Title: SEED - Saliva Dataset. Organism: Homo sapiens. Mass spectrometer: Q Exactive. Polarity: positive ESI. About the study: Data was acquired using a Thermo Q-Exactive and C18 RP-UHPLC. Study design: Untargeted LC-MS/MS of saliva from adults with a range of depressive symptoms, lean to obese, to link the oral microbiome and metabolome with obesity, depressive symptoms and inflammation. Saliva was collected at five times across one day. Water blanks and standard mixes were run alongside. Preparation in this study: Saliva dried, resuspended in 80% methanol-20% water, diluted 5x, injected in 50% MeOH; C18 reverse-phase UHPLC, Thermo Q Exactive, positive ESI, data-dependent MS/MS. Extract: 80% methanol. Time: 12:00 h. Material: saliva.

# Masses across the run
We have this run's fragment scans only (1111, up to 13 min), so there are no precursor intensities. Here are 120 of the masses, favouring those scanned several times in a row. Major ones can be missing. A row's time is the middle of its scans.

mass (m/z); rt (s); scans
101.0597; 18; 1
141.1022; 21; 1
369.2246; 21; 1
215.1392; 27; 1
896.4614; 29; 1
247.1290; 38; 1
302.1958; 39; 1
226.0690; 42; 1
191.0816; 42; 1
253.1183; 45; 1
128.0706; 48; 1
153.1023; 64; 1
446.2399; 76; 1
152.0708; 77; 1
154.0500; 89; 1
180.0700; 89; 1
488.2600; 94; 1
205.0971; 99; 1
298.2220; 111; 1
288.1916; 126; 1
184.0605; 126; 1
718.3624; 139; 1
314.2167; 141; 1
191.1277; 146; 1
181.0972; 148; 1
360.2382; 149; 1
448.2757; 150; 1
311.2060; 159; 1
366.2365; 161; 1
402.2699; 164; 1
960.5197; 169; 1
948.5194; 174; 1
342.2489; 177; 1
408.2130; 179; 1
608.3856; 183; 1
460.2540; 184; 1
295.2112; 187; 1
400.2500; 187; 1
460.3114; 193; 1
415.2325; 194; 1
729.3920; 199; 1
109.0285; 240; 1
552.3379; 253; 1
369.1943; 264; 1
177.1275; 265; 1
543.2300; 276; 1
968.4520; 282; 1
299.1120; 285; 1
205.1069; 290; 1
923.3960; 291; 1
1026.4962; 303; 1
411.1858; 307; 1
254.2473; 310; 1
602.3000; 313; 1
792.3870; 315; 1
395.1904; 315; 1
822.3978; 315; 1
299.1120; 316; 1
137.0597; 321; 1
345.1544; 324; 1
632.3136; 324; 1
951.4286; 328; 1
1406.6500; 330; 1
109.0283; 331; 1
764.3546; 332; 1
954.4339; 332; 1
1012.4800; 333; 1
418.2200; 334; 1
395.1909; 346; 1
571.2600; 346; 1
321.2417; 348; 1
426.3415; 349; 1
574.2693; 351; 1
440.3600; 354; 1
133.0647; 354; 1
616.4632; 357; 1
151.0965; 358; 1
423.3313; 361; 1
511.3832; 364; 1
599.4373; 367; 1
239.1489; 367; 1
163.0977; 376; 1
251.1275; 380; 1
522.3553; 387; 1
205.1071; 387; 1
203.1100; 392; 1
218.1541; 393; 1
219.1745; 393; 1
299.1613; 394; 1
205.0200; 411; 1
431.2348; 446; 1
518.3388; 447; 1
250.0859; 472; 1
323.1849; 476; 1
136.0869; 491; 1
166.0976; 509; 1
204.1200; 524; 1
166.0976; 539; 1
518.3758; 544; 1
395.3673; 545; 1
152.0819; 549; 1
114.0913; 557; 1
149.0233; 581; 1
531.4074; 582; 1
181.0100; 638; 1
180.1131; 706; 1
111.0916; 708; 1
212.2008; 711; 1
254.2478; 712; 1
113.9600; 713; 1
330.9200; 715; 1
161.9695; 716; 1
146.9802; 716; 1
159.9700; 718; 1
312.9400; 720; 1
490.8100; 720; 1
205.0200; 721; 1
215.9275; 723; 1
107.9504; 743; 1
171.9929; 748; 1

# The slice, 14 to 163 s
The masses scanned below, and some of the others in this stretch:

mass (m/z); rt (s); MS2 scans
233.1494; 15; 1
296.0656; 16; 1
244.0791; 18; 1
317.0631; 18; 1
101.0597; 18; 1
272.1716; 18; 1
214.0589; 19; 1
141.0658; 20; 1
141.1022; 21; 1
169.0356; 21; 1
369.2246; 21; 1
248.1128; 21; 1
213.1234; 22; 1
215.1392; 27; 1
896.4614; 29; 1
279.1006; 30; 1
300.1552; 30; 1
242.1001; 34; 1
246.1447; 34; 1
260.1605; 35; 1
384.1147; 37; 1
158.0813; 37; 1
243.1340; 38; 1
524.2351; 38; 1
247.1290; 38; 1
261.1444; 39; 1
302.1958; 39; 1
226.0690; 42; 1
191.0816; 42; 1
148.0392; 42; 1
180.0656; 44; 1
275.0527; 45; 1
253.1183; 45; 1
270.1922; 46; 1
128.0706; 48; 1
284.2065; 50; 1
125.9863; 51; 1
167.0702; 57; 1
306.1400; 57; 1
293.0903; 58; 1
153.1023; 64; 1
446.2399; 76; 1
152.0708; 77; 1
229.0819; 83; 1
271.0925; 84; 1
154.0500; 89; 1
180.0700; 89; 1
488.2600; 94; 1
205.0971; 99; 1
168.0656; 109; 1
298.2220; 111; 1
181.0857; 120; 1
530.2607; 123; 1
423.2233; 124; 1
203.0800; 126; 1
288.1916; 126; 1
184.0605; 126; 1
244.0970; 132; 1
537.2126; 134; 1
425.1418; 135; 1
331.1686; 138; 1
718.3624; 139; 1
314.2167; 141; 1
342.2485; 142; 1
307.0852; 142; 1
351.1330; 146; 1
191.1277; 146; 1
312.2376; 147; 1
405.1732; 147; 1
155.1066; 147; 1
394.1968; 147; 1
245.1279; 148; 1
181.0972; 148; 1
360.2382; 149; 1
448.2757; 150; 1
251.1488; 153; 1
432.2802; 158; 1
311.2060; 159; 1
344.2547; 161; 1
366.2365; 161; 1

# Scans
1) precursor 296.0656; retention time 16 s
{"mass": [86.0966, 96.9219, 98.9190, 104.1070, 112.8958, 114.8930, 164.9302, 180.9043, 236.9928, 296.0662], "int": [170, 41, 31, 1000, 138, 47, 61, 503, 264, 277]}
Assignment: [M+K]+ of C8H20NO6P, probably Glycero-3-phosphocholine, C[N+](C)(C)CCOP(=O)([O-])OCC(O)CO. Estimated probability 0.89.
Peak formulas, by exact mass:
- 86.0966 = C5H12N+
- 104.1070 = C5H14NO+ choline
- 236.9928 = C5H11KO6P+ (piece *CCOP(=O)([O-])OCC(O)CO)
- 296.0662 = C8H20KNO6P+ (precursor)
Chance of each structure for C8H20NO6P [M+K]+:
- 0.89 Glycero-3-phosphocholine, C[N+](C)(C)CCOP(=O)([O-])OCC(O)CO
- 0.11 something else

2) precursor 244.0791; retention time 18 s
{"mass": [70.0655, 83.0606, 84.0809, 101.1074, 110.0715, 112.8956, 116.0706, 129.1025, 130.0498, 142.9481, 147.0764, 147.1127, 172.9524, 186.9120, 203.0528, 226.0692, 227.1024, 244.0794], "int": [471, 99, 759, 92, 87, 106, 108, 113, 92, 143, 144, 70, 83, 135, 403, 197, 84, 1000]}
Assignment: Likely formula C8H15NO6 ([M+Na]+, ion C8H15NNaO6+). Estimated probability 0.96.
Peak formulas, by exact mass:
- 70.0655 = C4H8N+ loss of C4H7NaO6
- 84.0809 = C5H10N+ loss of C3H5NaO6
- 116.0706 = C5H10NO2+ loss of C3H5NaO4
- 130.0498 = C5H8NO3+ loss of C3H7NaO3
- 203.0528 = C6H12NaO6+ loss of C2H3N
- 226.0692 = C8H13NNaO5+ loss of H2O
- 244.0794 = C8H15NNaO6+ (precursor)
Chance of each structure for C8H15NO6 [M+Na]+:
- 0.15 N-Acetyl-D-Mannosamine, CC(=O)NC(C=O)C(O)C(O)C(O)CO
- 0.06 N-acetylglucosamine, CC(=O)NC1C(O)OC(CO)C(O)C1O
- 0.79 something else

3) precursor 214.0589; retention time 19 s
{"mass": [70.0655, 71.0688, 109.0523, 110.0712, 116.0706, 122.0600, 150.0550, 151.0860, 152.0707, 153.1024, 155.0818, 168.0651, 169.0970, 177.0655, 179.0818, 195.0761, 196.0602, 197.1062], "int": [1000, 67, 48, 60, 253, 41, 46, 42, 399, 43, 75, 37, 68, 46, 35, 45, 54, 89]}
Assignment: Likely formula C6H13N3O3 ([M+K]+, ion C6H13KN3O3+). This ion alone may not settle the call. Estimated probability 0.81.
Peak formulas, by exact mass:
- 70.0655 = C4H8N+ loss of C2H5KN2O3
- 110.0712 = C5H8N3+
- 116.0706 = C5H10NO2+ loss of CH3KN2O

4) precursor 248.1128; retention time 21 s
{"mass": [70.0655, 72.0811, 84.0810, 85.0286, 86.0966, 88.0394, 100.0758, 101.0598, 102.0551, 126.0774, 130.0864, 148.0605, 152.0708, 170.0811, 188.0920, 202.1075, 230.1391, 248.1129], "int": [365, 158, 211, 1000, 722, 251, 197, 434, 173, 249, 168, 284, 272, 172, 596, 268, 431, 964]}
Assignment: acylcarnitine; CAR 3:1;O2; C10H17NO6; [M+H]+.
Peak formulas, by exact mass:
- 70.0655 = C4H8N+ loss of C6H10O6
- 72.0811 = C4H10N+ loss of C6H8O6
- 84.0810 = C5H10N+ loss of C5H8O6
- 85.0286 = C4H5O2+ loss of C6H13NO4
- 86.0966 = C5H12N+ loss of C5H6O6
- 88.0394 = C3H6NO2+ loss of C7H12O4
- 100.0758 = C5H10NO+ loss of C5H8O5
- 101.0598 = C5H9O2+ loss of C5H9NO4
- 102.0551 = C4H8NO2+ loss of C6H10O4
- 130.0864 = C6H12NO2+ loss of C4H6O4
- 148.0605 = C5H10NO4+ loss of C5H8O2
- 152.0708 = C8H10NO2+
- 170.0811 = C8H12NO3+ loss of C2H6O3
- 188.0920 = C8H14NO4+ loss of C2H4O2
- 202.1075 = C9H16NO4+ loss of CH2O2
- 248.1129 = C10H18NO6+ (precursor)

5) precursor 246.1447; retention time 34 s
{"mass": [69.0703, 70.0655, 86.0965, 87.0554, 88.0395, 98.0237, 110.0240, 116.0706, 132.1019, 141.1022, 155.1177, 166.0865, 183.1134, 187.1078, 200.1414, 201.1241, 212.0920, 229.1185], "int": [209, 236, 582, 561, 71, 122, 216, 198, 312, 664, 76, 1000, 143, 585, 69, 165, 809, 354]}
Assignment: Likely formula C10H19N3O4 ([M+H]+, ion C10H20N3O4+). Estimated probability 0.97. Class: Carboxylic acids and derivatives.
Peak formulas, by exact mass:
- 69.0703 = C5H9+ loss of C5H11N3O4
- 70.0655 = C4H8N+ loss of C6H12N2O4
- 86.0965 = C5H12N+ loss of C5H8N2O4
- 87.0554 = C3H7N2O+ loss of C7H13NO3
- 88.0395 = C3H6NO2+ loss of C7H14N2O2
- 98.0237 = C4H4NO2+ loss of C6H16N2O2
- 110.0240 = C5H4NO2+
- 116.0706 = C5H10NO2+ loss of C5H10N2O2
- 132.1019 = C6H14NO2+ loss of C4H6N2O2
- 141.1022 = C7H13N2O+ loss of C3H7NO3
- 155.1177 = C8H15N2O+ loss of C2H5NO3
- 166.0865 = C9H12NO2+
- 183.1134 = C9H15N2O2+ loss of CH5NO2
- 187.1078 = C8H15N2O3+ loss of C2H5NO
- 201.1241 = C9H17N2O3+ loss of CH3NO
- 229.1185 = C10H17N2O4+ loss of NH3
Chance of each structure for C10H19N3O4 [M+H]+:
- 0.18 Asparaginyl-Isoleucine, CCC(C)C(NC(=O)C(N)CC(N)=O)C(=O)O
- 0.04 Asn-Leu, CC(C)CC(NC(=O)C(N)CC(N)=O)C(=O)O
- 0.78 something else

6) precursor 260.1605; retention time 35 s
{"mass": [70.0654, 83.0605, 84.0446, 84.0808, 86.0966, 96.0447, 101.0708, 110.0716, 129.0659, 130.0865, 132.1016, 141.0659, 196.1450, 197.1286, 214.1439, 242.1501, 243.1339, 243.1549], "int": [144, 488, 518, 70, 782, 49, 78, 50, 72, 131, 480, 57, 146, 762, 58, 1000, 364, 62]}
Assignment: Likely formula C11H21N3O4 ([M+H]+, ion C11H22N3O4+). Estimated probability 0.97. Class: Carboxylic acids and derivatives.
Peak formulas, by exact mass:
- 70.0654 = C4H8N+ loss of C7H14N2O4
- 83.0605 = C4H7N2+ loss of C7H15NO4
- 84.0446 = C4H6NO+ loss of C7H16N2O3
- 84.0808 = C5H10N+ loss of C6H12N2O4
- 86.0966 = C5H12N+ loss of C6H10N2O4
- 96.0447 = C5H6NO+ loss of C6H16N2O3
- 101.0708 = C4H9N2O+ loss of C7H13NO3
- 110.0716 = C5H8N3+ loss of C6H14O4
- 129.0659 = C5H9N2O2+ loss of C6H13NO2
- 130.0865 = C6H12NO2+ loss of C5H10N2O2
- 132.1016 = C6H14NO2+ loss of C5H8N2O2
- 141.0659 = C6H9N2O2+ loss of C5H13NO2
- 196.1450 = C10H18N3O+ loss of CH2O2 + H2O
- 197.1286 = C10H17N2O2+ loss of CH5NO2
- 242.1501 = C11H20N3O3+ loss of H2O
- 243.1339 = C11H19N2O4+ loss of NH3
Chance of each structure for C11H21N3O4 [M+H]+:
- 0.10 Gln-Ile, CCC(C)C(NC(=O)C(N)CCC(N)=O)C(=O)O
- 0.06 Gln-Leu, CC(C)CC(NC(=O)C(N)CCC(N)=O)C(=O)O
- 0.84 something else

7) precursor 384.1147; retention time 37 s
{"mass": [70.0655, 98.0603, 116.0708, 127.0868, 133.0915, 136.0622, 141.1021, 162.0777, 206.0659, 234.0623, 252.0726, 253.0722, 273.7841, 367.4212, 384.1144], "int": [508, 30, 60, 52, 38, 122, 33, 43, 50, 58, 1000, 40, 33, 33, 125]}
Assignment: C14H17N5O8, [M+H]+: S-N6-succinyladenosine or an isomer (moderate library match). C(=O)(O)CC(Nc1ncnc2c1ncn2C1OC(CO)C(O)C1O)C(=O)O.
Peak formulas, by exact mass:
- 136.0622 = C5H6N5+
- 162.0777 = C7H8N5+
- 206.0659 = C7H12NO6+ loss of C7H6N4O2
- 252.0726 = C9H10N5O4+ loss of C5H8O4
- 253.0722 = C13H9N4O2+
- 384.1144 = C14H18N5O8+ (precursor)

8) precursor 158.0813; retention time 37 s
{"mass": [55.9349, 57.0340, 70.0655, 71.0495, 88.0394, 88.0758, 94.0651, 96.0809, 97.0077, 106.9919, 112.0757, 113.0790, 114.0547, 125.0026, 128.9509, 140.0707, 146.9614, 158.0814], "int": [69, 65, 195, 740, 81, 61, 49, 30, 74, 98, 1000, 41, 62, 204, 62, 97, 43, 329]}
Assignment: Likely formula C7H11NO3 ([M+H]+, ion C7H12NO3+). Estimated probability 0.84.
Peak formulas, by exact mass:
- 57.0340 = C3H5O+ loss of C4H7NO2
- 70.0655 = C4H8N+ loss of C3H4O3
- 71.0495 = C4H7O+ loss of C3H5NO2
- 88.0394 = C3H6NO2+ loss of C4H6O
- 88.0758 = C4H10NO+ loss of C3H2O2
- 94.0651 = C6H8N+ loss of CH2O2 + H2O
- 112.0757 = C6H10NO+ loss of CH2O2
- 114.0547 = C5H8NO2+ loss of C2H4O
- 140.0707 = C7H10NO2+ loss of H2O
- 158.0814 = C7H12NO3+ (precursor)

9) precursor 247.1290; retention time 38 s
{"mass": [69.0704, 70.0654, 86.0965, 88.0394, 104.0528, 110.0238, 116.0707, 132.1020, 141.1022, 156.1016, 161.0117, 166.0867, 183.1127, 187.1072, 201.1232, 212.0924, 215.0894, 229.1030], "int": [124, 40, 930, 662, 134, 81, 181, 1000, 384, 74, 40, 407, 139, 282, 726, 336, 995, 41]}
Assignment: Likely formula C10H18N2O5 ([M+H]+, ion C10H19N2O5+). Estimated probability 1.00.
Peak formulas, by exact mass:
- 69.0704 = C5H9+ loss of C5H10N2O5
- 70.0654 = C4H8N+ loss of C6H11NO5
- 86.0965 = C5H12N+ loss of C5H7NO5
- 88.0394 = C3H6NO2+ loss of C7H13NO3
- 110.0238 = C5H4NO2+
- 116.0707 = C5H10NO2+ loss of C5H9NO3
- 132.1020 = C6H14NO2+ loss of C4H5NO3
- 141.1022 = C7H13N2O+ loss of C3H6O4
- 156.1016 = C8H14NO2+ loss of C2H5NO3
- 166.0867 = C9H12NO2+
- 183.1127 = C9H15N2O2+ loss of CH2O2 + H2O
- 187.1072 = C8H15N2O3+ loss of C2H4O2
- 201.1232 = C9H17N2O3+ loss of CH2O2
- 212.0924 = C10H14NO4+ loss of H2O + NH3
Chance of each structure for C10H18N2O5 [M+H]+:
- 0.16 Asp-Ile, CCC(C)C(NC(=O)C(N)CC(=O)O)C(=O)O
- 0.10 aspartylleucine, CC(C)CC(NC(=O)C(N)CC(=O)O)C(=O)O
- 0.74 something else

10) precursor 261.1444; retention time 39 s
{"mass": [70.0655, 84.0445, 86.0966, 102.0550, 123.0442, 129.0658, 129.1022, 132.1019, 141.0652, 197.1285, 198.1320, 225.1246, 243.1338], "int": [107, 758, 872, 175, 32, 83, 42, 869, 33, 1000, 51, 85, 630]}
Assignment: Likely formula C11H20N2O5 ([M+H]+, ion C11H21N2O5+). Estimated probability 0.97. Class: Carboxylic acids and derivatives.
Peak formulas, by exact mass:
- 70.0655 = C4H8N+ loss of C7H13NO5
- 84.0445 = C4H6NO+ loss of C7H15NO4
- 86.0966 = C5H12N+ loss of C6H9NO5
- 102.0550 = C4H8NO2+ loss of C7H13NO3
- 129.0658 = C5H9N2O2+ loss of C6H12O3
- 129.1022 = C6H13N2O+ loss of C5H8O4
- 132.1019 = C6H14NO2+ loss of C5H7NO3
- 197.1285 = C10H17N2O2+ loss of CH2O2 + H2O
- 243.1338 = C11H19N2O4+ loss of H2O
Chance of each structure for C11H20N2O5 [M+H]+:
- 0.43 glutamylisoleucine, CCC(C)C(NC(=O)C(N)CCC(=O)O)C(=O)O
- 0.03 Glu-Leu, CC(C)CC(NC(=O)C(N)CCC(=O)O)C(=O)O
- 0.03 gamma-Glu-Ile, CCC(C)C(NC(=O)CCC(N)C(=O)O)C(=O)O
- 0.51 something else

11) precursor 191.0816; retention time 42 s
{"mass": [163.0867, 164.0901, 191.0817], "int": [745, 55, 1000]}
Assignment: The ion is C10H11N2O2+. Estimated probability 0.99.
Peak formulas, by exact mass:
- 163.0867 = C9H11N2O+ loss of CO
- 191.0817 = C10H11N2O2+ (precursor)
Chance of each structure for C10H10N2O2 [M+H]+:
- 0.06 6,7-dimethyl-1,4-dihydroquinoxaline-2,3-dione, Cc1cc2[nH]c(=O)c(=O)[nH]c2cc1C
- 0.05 2,5-bis(aziridin-1-yl)-1,4-benzoquinone, O=C1C=C(N2CC2)C(=O)C=C1N1CC1
- 0.89 something else

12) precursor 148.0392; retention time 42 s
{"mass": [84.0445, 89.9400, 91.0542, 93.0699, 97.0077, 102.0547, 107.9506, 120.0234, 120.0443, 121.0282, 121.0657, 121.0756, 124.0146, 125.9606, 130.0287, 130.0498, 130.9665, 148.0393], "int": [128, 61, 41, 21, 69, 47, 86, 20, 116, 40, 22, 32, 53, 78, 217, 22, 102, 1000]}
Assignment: Likely formula C8H5NO2 ([M+H]+, ion C8H6NO2+).

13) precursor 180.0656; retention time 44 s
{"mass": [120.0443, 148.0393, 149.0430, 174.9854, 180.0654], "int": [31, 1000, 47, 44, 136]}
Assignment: Likely formula C9H9NO3 ([M+H]+, ion C9H10NO3+). Estimated probability 0.94.
Peak formulas, by exact mass:
- 148.0393 = C8H6NO2+ loss of CH4O
- 180.0654 = C9H10NO3+ (precursor)
Chance of each structure for C9H9NO3 [M+H]+:
- 0.25 Methyl N-formylanthranilate, COC(=O)c1ccccc1NC=O
- 0.05 2-methoxy-4H-1,4-benzoxazin-3-one, COC1Oc2ccccc2NC1=O
- 0.70 something else

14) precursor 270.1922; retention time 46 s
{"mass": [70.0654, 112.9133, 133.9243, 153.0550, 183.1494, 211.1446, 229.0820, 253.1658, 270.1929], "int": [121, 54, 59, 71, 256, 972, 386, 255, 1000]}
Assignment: Likely formula C12H23N5O2 ([M+H]+, ion C12H24N5O2+). Estimated probability 0.95.
Peak formulas, by exact mass:
- 70.0654 = C4H8N+
- 183.1494 = C10H19N2O+ loss of C2H5N3O
- 211.1446 = C11H19N2O2+ loss of CH5N3
- 253.1658 = C12H21N4O2+ loss of NH3
- 270.1929 = C12H24N5O2+ (precursor)
Chance of each structure for C12H23N5O2 [M+H]+:
- 0.39 cyclo(L-Leu-Arg), CC(C)CC1NC(=O)C(CCCNC(=N)N)NC1=O
- 0.04 CCC(C)C1NC(=O)C(CCCNC(=N)N)NC1=O (in silico)
- 0.57 something else

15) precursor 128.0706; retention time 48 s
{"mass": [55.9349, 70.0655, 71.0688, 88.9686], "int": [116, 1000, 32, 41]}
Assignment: The ion is C6H10NO2+. Estimated probability 1.00.
Peak formulas, by exact mass:
- 70.0655 = C4H8N+ loss of C2H2O2
Chance of each structure for C6H9NO2 [M+H]+:
- 0.13 2-oxo-2-pyrrolidin-2-ylacetaldehyde, O=CC(=O)C1CCCN1
- 0.87 something else

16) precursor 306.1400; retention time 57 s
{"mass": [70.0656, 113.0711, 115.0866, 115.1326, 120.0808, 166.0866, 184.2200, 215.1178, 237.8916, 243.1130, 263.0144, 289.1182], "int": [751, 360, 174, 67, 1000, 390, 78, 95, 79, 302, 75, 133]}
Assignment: Fragments with one fitting formula: 115.0866 C5H11N2O+, 113.0711 C5H9N2O+, 70.0656 C4H8N+. Often a marker: 70.0656 (proline immonium); isomers are possible. No formula scored well. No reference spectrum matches.

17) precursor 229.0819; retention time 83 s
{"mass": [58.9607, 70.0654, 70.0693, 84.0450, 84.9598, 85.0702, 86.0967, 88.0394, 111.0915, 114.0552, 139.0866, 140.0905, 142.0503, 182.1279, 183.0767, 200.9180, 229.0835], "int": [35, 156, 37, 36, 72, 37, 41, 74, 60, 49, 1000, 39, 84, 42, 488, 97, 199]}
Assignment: The ion is C9H13N2O5+. Estimated probability 1.00.
Peak formulas, by exact mass:
- 70.0654 = C4H8N+ loss of C5H5NO5
- 88.0394 = C3H6NO2+ loss of C6H7NO3
- 111.0915 = C6H11N2+ loss of C3H2O5
- 114.0552 = C5H8NO2+ loss of C4H5NO3
- 139.0866 = C7H11N2O+ loss of C2H2O4
- 142.0503 = C6H8NO3+ loss of C3H5NO2
- 183.0767 = C8H11N2O3+ loss of CH2O2
- 229.0835 = C9H13N2O5+ (precursor)

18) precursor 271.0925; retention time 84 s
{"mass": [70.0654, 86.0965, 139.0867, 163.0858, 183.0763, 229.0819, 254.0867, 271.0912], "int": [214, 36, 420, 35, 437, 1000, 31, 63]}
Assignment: Likely formula C11H14N2O6 ([M+H]+, ion C11H15N2O6+). Estimated probability 0.86. Class: Carboxylic acids and derivatives.
Peak formulas, by exact mass:
- 70.0654 = C4H8N+
- 139.0867 = C7H11N2O+ loss of C4H4O5
- 183.0763 = C8H11N2O3+ loss of C3H4O3
- 229.0819 = C9H13N2O5+ loss of C2H2O
- 271.0912 = C11H15N2O6+ (precursor)

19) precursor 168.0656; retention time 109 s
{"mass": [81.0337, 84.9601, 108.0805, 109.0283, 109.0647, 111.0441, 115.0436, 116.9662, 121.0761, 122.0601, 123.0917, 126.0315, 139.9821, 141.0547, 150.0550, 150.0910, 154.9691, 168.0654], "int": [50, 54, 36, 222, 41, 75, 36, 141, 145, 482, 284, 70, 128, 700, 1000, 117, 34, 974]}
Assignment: Likely formula C8H9NO3 ([M+H]+, ion C8H10NO3+). Estimated probability 0.91.
Peak formulas, by exact mass:
- 81.0337 = C5H5O+ loss of C3H5NO2
- 109.0283 = C6H5O2+ loss of C2H5NO
- 109.0647 = C7H9O+ loss of CHNO2
- 111.0441 = C6H7O2+ loss of C2H3NO
- 122.0601 = C7H8NO+ loss of CH2O2
- 141.0547 = C7H9O3+ loss of HCN
- 150.0550 = C8H8NO2+ loss of H2O
- 168.0654 = C8H10NO3+ (precursor)
Chance of each structure for C8H9NO3 [M+H]+:
- 0.06 4-Methyl-3-hydroxyanthranilic acid, Cc1ccc(C(=O)O)c(N)c1O
- 0.04 Pyridoxal, Cc1ncc(CO)c(C=O)c1O
- 0.90 something else

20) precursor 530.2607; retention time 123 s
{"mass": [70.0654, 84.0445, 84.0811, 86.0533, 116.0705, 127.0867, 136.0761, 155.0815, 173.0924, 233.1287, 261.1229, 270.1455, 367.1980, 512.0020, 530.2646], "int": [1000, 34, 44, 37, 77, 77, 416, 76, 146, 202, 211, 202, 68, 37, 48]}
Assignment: Likely formula C26H35N5O7 ([M+H]+, ion C26H36N5O7+). Estimated probability 1.00. Class: Polypeptides.
Peak formulas, by exact mass:
- 70.0654 = C4H8N+
- 84.0811 = C5H10N+
- 116.0705 = C5H10NO2+
- 127.0867 = C6H11N2O+
- 136.0761 = C8H10NO+
- 155.0815 = C7H11N2O2+
- 173.0924 = C7H13N2O3+
- 233.1287 = C13H17N2O2+
- 261.1229 = C14H17N2O3+
- 270.1455 = C12H20N3O4+
- 367.1980 = C17H27N4O5+ loss of C9H9NO2
- 530.2646 = C26H36N5O7+ (precursor)
Chance of each structure for C26H35N5O7 [M+H]+:
- 0.19 NC(Cc1ccc(O)cc1)C(=O)N1CCCC1C(=O)N1CCCC1C(=O)NCC(=O)N1CCCC1C(=O)O (in silico)
- 0.81 something else

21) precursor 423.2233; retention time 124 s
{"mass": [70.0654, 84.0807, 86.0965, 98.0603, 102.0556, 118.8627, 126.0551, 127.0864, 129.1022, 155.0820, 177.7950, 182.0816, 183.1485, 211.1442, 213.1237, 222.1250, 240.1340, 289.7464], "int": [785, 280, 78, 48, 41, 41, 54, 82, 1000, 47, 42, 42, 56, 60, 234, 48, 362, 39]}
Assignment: Fragments with one fitting formula: 129.1022 C6H13N2O+, 127.0864 C6H11N2O+, 126.0551 C6H8NO2+, 86.0965 C5H12N+, 84.0807 C5H10N+, 70.0654 C4H8N+. Often a marker: 84.0807 (lysine or pipecolate immonium), 70.0654 (proline immonium); isomers are possible. Tentative formulas, best first: C20H31N4O6+, score 0.22. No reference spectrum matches.

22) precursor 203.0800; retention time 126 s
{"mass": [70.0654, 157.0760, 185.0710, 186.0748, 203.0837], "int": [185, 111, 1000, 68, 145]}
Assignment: Ion formula probably C9H12N2NaO2+. This ion alone may not settle the call.

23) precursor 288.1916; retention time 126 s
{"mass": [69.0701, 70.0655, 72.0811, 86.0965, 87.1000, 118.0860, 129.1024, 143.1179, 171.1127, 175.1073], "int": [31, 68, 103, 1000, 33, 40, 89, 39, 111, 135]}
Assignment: [M+H]+ of C13H25N3O4; a weak lead is Ile-Gly-Val, CCC(C)C(N)C(=O)NCC(=O)NC(C(=O)O)C(C)C or something close to it. Estimated probability 0.57.
Peak formulas, by exact mass:
- 70.0655 = C4H8N+
- 72.0811 = C4H10N+
- 86.0965 = C5H12N+
- 129.1024 = C6H13N2O+ loss of C7H13NO3
- 171.1127 = C8H15N2O2+ loss of C5H11NO2
- 175.1073 = C7H15N2O3+ loss of C6H11NO

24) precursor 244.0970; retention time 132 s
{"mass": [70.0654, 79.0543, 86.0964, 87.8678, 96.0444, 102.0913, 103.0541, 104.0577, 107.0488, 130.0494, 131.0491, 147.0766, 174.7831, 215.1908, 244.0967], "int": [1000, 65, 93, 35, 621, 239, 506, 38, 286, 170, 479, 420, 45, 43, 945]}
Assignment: Ion formula probably C14H14NO3+. Estimated probability 0.84.
Peak formulas, by exact mass:
- 70.0654 = C4H8N+ loss of C10H6O3
- 79.0543 = C6H7+ loss of C8H7NO3
- 96.0444 = C5H6NO+ loss of C9H8O2
- 103.0541 = C8H7+ loss of C6H7NO3
- 107.0488 = C7H7O+ loss of C7H7NO2
- 130.0494 = C5H8NO3+ loss of C9H6
- 131.0491 = C9H7O+ loss of C5H7NO2
- 244.0967 = C14H14NO3+ (precursor)

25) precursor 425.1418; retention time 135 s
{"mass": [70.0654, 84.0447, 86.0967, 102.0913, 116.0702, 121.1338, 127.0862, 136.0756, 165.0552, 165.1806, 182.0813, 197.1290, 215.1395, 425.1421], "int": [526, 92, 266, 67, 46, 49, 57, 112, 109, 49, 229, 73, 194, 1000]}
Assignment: Fragments with one fitting formula: 136.0756 C8H10NO+, 116.0702 C5H10NO2+, 102.0913 C5H12NO+, 86.0967 C5H12N+, 84.0447 C4H6NO+, 70.0654 C4H8N+. Often a marker: 136.0756 (tyrosine immonium), 86.0967 (leucine or isoleucine immonium), 84.0447 (glutamate or glutamine fragment); isomers are possible. Tentative formulas, best first: C15H25N2O12+, score 0.12. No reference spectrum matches.

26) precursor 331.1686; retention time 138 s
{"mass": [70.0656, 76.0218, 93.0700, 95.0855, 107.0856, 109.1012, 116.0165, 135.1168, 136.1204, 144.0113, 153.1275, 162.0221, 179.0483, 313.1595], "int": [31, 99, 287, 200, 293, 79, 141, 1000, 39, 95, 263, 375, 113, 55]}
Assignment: The ion is C15H27N2O4S+. Estimated probability 0.95.
Peak formulas, by exact mass:
- 76.0218 = C2H6NS+
- 93.0700 = C7H9+
- 95.0855 = C7H11+
- 107.0856 = C8H11+
- 109.1012 = C8H13+
- 116.0165 = C4H6NOS+
- 135.1168 = C10H15+ loss of C5H12N2O4S
- 144.0113 = C5H6NO2S+ loss of C10H21NO2
- 153.1275 = C10H17O+ loss of C5H10N2O3S
- 162.0221 = C5H8NO3S+ loss of C10H19NO
- 313.1595 = C15H25N2O3S+ loss of H2O

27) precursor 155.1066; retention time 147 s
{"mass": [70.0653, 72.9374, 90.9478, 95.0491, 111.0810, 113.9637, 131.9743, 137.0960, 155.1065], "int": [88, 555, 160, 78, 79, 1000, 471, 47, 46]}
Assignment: Likely formula C9H14O2 ([M+H]+, ion C9H15O2+). Much of the strong signal is not assigned to this ion.

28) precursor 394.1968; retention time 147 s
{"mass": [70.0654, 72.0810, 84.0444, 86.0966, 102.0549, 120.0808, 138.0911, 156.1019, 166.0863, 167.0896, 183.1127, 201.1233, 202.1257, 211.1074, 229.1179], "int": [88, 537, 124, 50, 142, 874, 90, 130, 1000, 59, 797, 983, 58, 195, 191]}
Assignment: Level 2: Glu-Val-Phe | C19H27N3O6 | [M+H]+ | CC(C)C(NC(=O)C(N)CCC(=O)O)C(=O)NC(Cc1ccccc1)C(=O)O.
Peak formulas, by exact mass:
- 70.0654 = C4H8N+
- 72.0810 = C4H10N+ valine immonium
- 84.0444 = C4H6NO+
- 86.0966 = C5H12N+
- 102.0549 = C4H8NO2+ (piece *C(N)CCC(=O)O)
- 120.0808 = C8H10N+ phenylalanine immonium
- 138.0911 = C8H12NO+
- 156.1019 = C8H14NO2+
- 166.0863 = C9H12NO2+ (piece *NC(Cc1ccccc1)C(=O)O)
- 183.1127 = C9H15N2O2+
- 201.1233 = C9H17N2O3+ (piece *C(NC(=O)C(N)CCC(=O)O)C(C)C)
- 211.1074 = C10H15N2O3+ loss of C9H13NO3
- 229.1179 = C10H17N2O4+ (piece *C(=O)C(NC(=O)C(N)CCC(=O)O)C(C)C)

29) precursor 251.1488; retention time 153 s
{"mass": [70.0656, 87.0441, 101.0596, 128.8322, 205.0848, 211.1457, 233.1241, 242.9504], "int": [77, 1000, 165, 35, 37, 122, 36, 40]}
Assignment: Likely formula C11H22O6 ([M+H]+, ion C11H23O6+). Estimated probability 0.97.
Peak formulas, by exact mass:
- 87.0441 = C4H7O2+ loss of C7H16O4
- 101.0596 = C5H9O2+ loss of C6H14O4

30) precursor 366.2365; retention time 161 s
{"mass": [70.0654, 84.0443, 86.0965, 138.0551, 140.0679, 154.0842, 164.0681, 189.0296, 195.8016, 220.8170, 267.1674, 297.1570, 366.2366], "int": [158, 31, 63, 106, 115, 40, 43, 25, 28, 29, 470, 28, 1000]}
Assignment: Likely formula C17H33N3O4 ([M+Na]+, ion C17H33N3NaO4+). Estimated probability 0.96.
Peak formulas, by exact mass:
- 70.0654 = C4H8N+
- 84.0443 = C4H6NO+
- 86.0965 = C5H12N+
- 138.0551 = C7H8NO2+
- 140.0679 = C5H11NNaO2+
- 154.0842 = C6H13NNaO2+
- 164.0681 = C7H11NNaO2+
- 267.1674 = C12H24N2NaO3+ loss of C5H9NO
- 366.2366 = C17H33N3NaO4+ (precursor)

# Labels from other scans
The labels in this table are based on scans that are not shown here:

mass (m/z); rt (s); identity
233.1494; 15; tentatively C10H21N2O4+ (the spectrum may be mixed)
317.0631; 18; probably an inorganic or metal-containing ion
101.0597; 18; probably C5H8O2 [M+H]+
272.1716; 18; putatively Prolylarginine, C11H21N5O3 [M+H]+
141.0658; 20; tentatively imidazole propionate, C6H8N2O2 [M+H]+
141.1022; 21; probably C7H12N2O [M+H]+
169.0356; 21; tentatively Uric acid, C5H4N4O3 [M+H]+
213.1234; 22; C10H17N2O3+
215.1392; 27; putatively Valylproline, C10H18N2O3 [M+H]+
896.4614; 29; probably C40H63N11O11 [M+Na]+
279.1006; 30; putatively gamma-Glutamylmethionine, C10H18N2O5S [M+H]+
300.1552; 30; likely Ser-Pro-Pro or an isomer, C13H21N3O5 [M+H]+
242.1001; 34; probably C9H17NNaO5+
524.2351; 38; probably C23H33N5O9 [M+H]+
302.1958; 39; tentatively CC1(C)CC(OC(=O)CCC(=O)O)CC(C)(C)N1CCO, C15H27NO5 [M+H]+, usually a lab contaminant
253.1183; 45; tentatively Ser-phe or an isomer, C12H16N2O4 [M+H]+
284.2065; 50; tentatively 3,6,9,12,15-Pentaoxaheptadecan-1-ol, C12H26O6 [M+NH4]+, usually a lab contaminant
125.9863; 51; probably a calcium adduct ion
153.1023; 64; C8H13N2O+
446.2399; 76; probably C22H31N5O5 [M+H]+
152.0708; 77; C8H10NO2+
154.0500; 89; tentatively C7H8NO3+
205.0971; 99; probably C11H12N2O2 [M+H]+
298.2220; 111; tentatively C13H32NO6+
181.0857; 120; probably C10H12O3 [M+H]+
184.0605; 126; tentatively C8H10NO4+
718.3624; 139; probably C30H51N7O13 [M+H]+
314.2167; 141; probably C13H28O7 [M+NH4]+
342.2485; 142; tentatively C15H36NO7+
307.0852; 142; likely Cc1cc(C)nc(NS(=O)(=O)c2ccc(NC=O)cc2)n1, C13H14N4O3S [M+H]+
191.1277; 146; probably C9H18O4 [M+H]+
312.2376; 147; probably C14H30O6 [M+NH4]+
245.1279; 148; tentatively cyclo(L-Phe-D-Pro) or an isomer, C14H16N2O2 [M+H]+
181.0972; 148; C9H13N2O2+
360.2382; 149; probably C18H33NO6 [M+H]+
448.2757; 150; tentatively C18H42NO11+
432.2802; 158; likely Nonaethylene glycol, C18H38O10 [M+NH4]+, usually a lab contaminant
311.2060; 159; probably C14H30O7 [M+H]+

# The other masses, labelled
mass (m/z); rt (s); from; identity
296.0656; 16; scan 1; likely Glycero-3-phosphocholine, C8H20NO6P [M+K]+
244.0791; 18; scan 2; probably C8H15NO6 [M+Na]+
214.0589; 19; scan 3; probably C6H13N3O3 [M+K]+
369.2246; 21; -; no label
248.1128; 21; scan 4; CAR 3:1;O2, C10H17NO6 [M+H]+
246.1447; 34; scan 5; probably C10H19N3O4 [M+H]+
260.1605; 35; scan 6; probably C11H21N3O4 [M+H]+
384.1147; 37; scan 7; tentatively S-N6-succinyladenosine or an isomer, C14H17N5O8 [M+H]+
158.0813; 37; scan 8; probably C7H11NO3 [M+H]+
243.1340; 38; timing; probably [M+H-NH3]+ of the molecule that gives 260.1605 (C11H21N3O4)
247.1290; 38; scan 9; probably C10H18N2O5 [M+H]+
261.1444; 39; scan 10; probably C11H20N2O5 [M+H]+
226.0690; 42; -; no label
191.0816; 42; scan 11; C10H11N2O2+
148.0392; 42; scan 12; probably C8H5NO2 [M+H]+
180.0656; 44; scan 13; probably C9H9NO3 [M+H]+
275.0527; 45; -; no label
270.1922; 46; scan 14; probably C12H23N5O2 [M+H]+
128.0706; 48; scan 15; C6H10NO2+
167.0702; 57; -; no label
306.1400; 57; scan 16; no label
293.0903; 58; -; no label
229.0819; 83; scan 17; C9H13N2O5+
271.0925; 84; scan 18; probably C11H14N2O6 [M+H]+
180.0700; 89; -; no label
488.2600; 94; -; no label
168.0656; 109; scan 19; probably C8H9NO3 [M+H]+
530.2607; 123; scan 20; probably C26H35N5O7 [M+H]+
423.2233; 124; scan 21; no label
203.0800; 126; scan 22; tentatively C9H12N2NaO2+
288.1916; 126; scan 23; tentatively Ile-Gly-Val or an isomer, C13H25N3O4 [M+H]+
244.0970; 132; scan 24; tentatively C14H14NO3+
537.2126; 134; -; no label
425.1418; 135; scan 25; no label
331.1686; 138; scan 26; C15H27N2O4S+
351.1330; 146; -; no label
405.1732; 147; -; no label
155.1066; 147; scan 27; probably C9H14O2 [M+H]+ (the spectrum may be mixed)
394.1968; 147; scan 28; putatively Glu-Val-Phe, C19H27N3O6 [M+H]+
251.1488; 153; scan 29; probably C11H22O6 [M+H]+
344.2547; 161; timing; probably [M+H]+ of the molecule that gives 366.2365 (C17H33N3O4)
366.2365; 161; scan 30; probably C17H33N3O4 [M+Na]+

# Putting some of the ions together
- At 35 s, 2 masses probably come from one molecule, C11H21N3O4: 260.1605 [M+H]+ and 243.1340 [M+H-NH3]+.
- At 161 s, 2 masses probably come from one molecule, C17H33N3O4: 366.2365 [M+Na]+ and 344.2547 [M+H]+.